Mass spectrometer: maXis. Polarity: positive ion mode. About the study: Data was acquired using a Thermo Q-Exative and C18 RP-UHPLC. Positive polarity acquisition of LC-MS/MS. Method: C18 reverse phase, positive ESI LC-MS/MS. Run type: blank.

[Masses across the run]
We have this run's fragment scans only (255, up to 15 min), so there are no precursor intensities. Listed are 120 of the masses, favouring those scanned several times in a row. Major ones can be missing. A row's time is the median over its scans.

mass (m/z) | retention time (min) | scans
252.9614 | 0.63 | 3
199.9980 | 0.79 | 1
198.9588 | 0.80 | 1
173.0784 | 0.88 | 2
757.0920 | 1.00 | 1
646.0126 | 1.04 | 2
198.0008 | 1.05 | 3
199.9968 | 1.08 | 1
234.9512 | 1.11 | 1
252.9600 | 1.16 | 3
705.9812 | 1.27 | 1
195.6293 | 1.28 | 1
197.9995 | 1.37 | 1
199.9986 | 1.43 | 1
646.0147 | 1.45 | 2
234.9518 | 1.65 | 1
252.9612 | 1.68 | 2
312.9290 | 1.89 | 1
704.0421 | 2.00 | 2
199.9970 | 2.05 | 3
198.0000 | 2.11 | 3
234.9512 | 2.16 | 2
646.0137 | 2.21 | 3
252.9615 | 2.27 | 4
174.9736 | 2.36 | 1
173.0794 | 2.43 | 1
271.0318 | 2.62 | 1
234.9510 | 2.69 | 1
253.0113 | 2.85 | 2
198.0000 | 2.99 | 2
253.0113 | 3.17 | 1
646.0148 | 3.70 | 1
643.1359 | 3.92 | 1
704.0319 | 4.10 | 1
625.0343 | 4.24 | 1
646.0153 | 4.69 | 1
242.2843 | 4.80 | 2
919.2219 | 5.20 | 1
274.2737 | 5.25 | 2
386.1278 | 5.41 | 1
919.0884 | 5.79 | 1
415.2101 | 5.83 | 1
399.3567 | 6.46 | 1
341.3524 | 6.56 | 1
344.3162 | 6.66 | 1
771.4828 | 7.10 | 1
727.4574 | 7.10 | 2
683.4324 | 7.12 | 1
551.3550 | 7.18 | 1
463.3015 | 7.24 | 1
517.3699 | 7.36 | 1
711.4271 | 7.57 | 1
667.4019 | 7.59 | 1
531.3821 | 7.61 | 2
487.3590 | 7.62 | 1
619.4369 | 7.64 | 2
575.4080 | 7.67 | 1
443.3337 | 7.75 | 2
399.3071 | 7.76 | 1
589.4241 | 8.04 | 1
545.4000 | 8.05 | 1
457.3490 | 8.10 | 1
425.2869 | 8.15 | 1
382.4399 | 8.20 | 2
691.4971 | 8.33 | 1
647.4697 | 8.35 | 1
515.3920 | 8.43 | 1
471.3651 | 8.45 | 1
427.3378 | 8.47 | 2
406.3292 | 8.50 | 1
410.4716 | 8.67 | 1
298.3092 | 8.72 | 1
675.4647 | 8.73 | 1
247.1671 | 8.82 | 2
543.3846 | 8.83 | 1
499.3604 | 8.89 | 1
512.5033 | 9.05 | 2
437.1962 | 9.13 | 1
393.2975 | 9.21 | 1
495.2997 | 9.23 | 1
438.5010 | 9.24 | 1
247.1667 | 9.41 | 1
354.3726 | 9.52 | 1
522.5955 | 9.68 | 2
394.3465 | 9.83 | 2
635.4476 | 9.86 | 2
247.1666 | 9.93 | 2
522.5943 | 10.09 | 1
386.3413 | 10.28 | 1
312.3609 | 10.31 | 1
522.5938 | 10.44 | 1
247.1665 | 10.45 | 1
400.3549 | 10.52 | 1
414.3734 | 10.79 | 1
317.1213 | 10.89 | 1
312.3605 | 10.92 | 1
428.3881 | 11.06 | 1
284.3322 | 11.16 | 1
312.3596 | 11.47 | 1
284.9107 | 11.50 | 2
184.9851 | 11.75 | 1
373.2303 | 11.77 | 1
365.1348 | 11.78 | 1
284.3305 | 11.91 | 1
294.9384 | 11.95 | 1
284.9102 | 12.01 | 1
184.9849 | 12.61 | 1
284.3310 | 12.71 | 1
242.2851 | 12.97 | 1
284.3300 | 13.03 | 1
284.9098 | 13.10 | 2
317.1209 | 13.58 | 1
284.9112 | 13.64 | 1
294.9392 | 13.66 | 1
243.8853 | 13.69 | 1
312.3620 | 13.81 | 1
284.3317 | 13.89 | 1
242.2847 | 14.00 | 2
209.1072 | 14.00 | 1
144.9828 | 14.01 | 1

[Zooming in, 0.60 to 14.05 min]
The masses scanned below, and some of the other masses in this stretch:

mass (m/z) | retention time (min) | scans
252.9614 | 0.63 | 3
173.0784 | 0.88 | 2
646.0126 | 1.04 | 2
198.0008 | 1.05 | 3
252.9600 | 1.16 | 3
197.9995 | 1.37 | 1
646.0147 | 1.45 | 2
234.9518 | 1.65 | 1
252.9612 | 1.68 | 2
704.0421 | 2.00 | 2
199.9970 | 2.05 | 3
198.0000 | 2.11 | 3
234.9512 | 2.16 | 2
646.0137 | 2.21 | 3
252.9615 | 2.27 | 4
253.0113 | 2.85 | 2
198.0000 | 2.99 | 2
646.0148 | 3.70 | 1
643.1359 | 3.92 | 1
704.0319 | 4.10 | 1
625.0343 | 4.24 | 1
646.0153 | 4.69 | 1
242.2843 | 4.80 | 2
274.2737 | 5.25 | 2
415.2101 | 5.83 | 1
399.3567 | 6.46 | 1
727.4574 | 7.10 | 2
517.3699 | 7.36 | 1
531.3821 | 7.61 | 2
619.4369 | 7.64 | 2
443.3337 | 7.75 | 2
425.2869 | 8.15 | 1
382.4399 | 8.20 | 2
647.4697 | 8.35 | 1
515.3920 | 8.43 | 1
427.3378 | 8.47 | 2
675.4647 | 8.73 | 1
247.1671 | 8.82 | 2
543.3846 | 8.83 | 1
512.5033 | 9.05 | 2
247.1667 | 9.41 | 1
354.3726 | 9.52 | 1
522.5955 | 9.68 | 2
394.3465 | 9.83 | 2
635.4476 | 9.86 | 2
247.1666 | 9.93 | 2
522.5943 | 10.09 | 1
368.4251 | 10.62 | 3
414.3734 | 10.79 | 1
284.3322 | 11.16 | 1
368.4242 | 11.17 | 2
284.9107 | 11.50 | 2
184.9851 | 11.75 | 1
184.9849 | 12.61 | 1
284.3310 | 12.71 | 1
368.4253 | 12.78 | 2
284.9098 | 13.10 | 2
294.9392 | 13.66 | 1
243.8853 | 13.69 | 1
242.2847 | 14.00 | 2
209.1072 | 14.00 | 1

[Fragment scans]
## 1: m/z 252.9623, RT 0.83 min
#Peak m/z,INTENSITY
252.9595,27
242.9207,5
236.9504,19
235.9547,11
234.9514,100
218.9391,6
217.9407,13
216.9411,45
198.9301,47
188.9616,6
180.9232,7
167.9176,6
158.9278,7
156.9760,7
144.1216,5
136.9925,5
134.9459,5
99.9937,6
Reads as inorganic or metal-containing ion. This scan alone may not settle the call. (p = 0.78)

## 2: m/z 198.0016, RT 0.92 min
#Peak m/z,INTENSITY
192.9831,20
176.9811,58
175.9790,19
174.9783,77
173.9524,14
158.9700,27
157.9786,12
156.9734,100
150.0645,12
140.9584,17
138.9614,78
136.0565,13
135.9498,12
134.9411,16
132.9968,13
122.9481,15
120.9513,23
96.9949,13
Reads as inorganic or metal-containing ion. (p = 0.65)

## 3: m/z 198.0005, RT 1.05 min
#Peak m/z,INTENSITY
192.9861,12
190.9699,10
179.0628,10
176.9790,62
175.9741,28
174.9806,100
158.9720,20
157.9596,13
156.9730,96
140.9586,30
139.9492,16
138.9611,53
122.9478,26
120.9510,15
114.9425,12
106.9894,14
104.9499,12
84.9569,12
Reads as inorganic or metal-containing ion. (p = 0.65)

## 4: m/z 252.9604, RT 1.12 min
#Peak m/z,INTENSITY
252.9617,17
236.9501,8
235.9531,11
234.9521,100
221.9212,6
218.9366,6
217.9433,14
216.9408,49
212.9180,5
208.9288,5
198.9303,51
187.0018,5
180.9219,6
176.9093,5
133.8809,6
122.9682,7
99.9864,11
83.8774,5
Reads as inorganic or metal-containing ion. (p = 0.80)

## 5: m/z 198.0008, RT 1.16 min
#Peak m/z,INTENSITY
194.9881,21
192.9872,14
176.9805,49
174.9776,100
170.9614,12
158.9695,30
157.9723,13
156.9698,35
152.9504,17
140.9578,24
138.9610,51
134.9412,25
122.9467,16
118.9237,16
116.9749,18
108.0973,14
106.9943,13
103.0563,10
Reads as inorganic or metal-containing ion. (p = 0.80)

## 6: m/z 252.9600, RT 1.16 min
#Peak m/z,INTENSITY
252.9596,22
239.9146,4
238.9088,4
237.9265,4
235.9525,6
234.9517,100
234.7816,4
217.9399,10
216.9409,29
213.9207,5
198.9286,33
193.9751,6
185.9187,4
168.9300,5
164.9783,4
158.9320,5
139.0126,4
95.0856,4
Reads as inorganic or metal-containing ion. (p = 0.65)

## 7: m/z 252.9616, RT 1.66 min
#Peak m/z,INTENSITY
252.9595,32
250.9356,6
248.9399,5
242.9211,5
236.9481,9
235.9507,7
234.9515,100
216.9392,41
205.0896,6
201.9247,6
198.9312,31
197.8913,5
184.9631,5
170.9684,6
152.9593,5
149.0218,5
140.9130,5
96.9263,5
Reads as inorganic or metal-containing ion. (p = 0.80)

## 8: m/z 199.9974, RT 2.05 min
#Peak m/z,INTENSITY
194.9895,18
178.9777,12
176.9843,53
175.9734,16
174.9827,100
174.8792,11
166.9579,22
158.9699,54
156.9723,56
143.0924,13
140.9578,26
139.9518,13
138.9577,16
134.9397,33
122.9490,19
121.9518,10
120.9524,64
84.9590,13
Reads as inorganic or metal-containing ion. (p = 0.65)

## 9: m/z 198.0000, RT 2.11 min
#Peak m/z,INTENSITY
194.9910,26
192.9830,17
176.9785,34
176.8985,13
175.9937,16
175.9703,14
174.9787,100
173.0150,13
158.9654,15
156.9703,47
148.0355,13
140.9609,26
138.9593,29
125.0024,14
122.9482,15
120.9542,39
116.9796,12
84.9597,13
Reads as inorganic or metal-containing ion. (p = 0.65)

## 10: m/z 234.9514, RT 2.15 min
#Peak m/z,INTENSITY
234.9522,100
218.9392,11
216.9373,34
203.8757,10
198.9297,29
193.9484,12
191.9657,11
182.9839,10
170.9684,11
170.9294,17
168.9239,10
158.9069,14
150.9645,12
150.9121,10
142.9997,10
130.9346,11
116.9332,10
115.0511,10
Reads as inorganic or metal-containing ion. (p = 0.65)

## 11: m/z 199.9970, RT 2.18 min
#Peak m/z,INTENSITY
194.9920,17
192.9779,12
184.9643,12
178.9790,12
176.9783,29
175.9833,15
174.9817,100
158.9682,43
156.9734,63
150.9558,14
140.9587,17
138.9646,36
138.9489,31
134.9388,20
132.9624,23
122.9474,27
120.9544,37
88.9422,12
Reads as inorganic or metal-containing ion. (p = 0.65)

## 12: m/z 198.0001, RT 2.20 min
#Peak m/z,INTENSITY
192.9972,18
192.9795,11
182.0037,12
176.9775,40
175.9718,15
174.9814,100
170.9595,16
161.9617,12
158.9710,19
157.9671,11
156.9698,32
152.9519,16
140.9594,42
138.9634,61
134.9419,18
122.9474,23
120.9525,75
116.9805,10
Reads as inorganic or metal-containing ion. (p = 0.65)

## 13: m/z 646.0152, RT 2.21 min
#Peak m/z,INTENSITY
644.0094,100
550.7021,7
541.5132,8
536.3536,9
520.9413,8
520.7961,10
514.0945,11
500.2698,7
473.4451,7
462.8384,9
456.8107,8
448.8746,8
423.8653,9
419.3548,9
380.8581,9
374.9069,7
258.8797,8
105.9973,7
Reads as inorganic or metal-containing ion. (p = 0.65)

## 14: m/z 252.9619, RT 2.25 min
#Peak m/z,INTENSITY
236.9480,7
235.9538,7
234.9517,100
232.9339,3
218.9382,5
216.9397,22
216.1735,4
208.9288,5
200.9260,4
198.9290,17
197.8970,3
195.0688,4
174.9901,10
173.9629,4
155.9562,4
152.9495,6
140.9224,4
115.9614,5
Reads as inorganic or metal-containing ion. (p = 0.80)

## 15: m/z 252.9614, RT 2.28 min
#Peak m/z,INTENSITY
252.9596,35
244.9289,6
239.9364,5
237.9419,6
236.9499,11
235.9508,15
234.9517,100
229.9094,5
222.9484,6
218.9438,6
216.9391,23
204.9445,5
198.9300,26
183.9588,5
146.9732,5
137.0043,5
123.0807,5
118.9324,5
Reads as inorganic or metal-containing ion. (p = 0.65)

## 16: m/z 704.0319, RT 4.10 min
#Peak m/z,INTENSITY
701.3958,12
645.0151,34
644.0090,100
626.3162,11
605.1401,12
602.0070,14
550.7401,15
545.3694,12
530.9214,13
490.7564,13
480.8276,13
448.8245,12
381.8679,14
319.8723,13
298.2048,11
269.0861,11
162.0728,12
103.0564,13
Losses from the precursor: C2H4O2 to 644.0090.

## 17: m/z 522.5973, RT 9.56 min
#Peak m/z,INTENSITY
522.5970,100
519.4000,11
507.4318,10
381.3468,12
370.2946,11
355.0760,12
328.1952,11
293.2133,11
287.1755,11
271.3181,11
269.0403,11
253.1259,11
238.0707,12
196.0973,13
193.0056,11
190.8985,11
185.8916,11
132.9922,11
Best ion formula, uncertain: C36H76N+. Much of the strong signal is not assigned to this ion.

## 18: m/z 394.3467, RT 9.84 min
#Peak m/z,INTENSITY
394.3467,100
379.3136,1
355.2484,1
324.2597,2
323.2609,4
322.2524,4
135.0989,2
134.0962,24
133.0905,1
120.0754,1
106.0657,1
Likely DODPA, CC(C)(C)CC(C)(C)c1ccc(Nc2ccc(C(C)(C)CC(C)(C)C)cc2)cc1 (C28H43N, [M+H]+). (p = 0.71). Likely class: Benzene and substituted derivatives.
Annotated peaks: 134.0962 C9H12N+; 322.2524 C23H32N+; 323.2609 C23H33N+•; 394.3467 C28H44N+ precursor
Candidates for C28H43N [M+H]+, with the chance of each: DODPA, CC(C)(C)CC(C)(C)c1ccc(Nc2ccc(C(C)(C)CC(C)(C)C)cc2)cc1 (0.71); CCCCCC(C)(C)c1ccc(Nc2ccc(C(C)(C)CCCCC)cc2)cc1 (0.12); CCC(C)(C)C(C)(C)c1ccc(Nc2ccc(C(C)(C)C(C)(C)CC)cc2)cc1 (0.04); not listed (0.13)

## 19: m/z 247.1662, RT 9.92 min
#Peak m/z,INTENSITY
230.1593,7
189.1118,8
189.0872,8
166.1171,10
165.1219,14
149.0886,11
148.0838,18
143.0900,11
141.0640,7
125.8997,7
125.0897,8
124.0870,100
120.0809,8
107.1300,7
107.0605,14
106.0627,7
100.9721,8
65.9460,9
Best ion formula, uncertain: C12H19N6+. This scan alone may not settle the call. (p = 0.83).
Annotated peaks: 107.0605 C6H7N2+; 120.0809 C8H10N+; 124.0870 C6H10N3+; 189.0872 C8H9N6+

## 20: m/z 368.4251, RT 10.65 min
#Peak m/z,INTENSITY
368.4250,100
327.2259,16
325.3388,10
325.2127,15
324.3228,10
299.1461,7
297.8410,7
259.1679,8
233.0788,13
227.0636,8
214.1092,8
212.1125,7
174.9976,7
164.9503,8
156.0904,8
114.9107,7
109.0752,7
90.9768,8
Best ion formula, uncertain: C25H54N+.

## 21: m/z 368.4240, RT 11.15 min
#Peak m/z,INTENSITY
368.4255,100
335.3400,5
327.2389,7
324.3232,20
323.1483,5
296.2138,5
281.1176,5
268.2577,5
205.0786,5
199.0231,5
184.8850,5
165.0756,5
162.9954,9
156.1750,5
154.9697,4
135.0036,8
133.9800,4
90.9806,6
Low-mass fragments fit 165.0756 C6H13O5+, 156.1750 C10H22N+.

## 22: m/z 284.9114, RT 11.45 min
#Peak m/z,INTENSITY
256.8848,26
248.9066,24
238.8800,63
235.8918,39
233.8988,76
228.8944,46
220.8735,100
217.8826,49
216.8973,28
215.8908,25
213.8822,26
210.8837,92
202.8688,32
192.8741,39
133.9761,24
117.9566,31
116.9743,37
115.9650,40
Reads as inorganic or metal-containing ion. (p = 0.65)

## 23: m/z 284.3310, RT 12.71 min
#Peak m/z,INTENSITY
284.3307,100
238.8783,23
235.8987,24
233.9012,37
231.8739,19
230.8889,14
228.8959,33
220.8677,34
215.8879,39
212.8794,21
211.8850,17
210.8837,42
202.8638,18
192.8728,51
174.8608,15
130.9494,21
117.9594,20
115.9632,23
Best ion formula, uncertain: C19H42N+. Much of the strong signal is not assigned to this ion.

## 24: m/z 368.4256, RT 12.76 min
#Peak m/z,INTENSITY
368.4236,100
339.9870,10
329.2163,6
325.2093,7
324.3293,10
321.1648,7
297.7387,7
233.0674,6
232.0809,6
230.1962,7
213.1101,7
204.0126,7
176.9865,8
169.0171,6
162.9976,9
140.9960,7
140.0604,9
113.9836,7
Best ion formula, uncertain: C25H54N+. This scan alone may not settle the call.

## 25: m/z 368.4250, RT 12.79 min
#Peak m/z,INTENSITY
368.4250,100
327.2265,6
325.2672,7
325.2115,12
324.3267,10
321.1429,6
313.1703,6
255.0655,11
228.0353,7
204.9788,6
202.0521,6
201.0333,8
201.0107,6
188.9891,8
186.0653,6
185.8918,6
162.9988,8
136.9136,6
Best ion formula, uncertain: C25H54N+.

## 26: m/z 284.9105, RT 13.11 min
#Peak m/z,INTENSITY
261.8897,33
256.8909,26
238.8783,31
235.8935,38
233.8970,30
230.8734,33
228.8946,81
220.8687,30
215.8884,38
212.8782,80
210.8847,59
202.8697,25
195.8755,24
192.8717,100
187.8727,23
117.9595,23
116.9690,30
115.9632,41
Reads as inorganic or metal-containing ion. (p = 0.65)

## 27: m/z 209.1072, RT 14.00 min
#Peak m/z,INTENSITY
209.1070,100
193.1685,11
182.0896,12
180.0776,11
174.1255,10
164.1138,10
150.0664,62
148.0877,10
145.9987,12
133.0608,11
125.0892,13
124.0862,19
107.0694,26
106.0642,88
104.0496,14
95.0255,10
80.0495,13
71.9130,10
Likely formula C14H12N2 ([M+H]+, ion C14H13N2+). Much of the strong signal is not assigned to this ion.

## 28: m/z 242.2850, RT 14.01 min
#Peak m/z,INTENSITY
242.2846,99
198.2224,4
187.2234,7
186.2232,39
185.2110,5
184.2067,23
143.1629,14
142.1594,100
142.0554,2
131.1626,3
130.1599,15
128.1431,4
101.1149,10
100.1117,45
Composition C16H36N+; not identified further. (p = 0.93). Likely class: Organonitrogen compounds. This scan alone may not settle the call.
Annotated peaks: 100.1117 C6H14N+; 142.1594 C9H20N+; 184.2067 C12H26N+; 242.2846 C16H36N+ precursor

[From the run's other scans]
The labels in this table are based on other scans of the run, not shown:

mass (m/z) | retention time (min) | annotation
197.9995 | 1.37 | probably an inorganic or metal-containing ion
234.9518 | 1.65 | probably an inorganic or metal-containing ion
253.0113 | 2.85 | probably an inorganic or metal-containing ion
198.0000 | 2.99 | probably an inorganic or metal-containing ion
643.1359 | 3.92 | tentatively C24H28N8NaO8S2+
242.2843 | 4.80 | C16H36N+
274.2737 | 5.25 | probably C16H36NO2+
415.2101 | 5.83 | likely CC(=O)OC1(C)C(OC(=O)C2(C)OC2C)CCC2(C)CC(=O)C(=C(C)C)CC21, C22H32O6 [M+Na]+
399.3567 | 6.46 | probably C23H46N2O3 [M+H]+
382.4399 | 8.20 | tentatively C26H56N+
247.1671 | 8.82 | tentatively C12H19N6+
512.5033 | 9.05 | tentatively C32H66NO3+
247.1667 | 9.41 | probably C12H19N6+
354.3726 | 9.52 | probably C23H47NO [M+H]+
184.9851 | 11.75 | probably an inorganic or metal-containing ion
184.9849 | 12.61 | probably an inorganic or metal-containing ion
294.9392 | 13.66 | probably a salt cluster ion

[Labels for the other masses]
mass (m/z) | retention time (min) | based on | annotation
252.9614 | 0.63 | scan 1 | probably an inorganic or metal-containing ion
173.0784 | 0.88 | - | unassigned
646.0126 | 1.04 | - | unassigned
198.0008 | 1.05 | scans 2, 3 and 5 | probably an inorganic or metal-containing ion
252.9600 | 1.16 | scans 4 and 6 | probably an inorganic or metal-containing ion
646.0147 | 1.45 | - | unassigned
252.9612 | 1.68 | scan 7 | probably an inorganic or metal-containing ion
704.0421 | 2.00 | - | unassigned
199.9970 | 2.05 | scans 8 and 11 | probably an inorganic or metal-containing ion
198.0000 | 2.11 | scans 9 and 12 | probably an inorganic or metal-containing ion
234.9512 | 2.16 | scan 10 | probably an inorganic or metal-containing ion
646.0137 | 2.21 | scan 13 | probably an inorganic or metal-containing ion
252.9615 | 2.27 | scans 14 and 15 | probably an inorganic or metal-containing ion
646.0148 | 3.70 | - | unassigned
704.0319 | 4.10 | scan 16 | unassigned
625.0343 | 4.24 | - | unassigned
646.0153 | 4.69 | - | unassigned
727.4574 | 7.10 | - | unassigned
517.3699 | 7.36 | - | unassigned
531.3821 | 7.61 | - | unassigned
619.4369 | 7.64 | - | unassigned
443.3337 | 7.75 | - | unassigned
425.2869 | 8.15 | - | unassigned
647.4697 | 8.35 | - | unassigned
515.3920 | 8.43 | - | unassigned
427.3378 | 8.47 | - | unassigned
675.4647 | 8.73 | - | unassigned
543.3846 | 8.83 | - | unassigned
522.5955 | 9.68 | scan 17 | tentatively C36H76N+ (the spectrum may be mixed)
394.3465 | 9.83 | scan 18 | likely DODPA, C28H43N [M+H]+, usually a lab contaminant
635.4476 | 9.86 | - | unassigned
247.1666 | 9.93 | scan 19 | tentatively C12H19N6+
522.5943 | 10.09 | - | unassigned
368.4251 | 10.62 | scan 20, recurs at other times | tentatively C25H54N+ (perhaps background, or a peak's tail)
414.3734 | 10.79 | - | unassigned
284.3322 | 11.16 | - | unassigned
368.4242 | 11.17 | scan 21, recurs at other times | unassigned (perhaps background, or a peak's tail)
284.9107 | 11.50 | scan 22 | probably an inorganic or metal-containing ion
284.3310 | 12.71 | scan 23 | tentatively C19H42N+ (the spectrum may be mixed)
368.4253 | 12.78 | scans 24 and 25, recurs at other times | tentatively C25H54N+ (perhaps background, or a peak's tail)
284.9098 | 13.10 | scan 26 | probably an inorganic or metal-containing ion
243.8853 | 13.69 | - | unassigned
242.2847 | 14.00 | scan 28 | probably C16H36N+
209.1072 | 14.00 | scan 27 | probably C14H12N2 [M+H]+ (the spectrum may be mixed)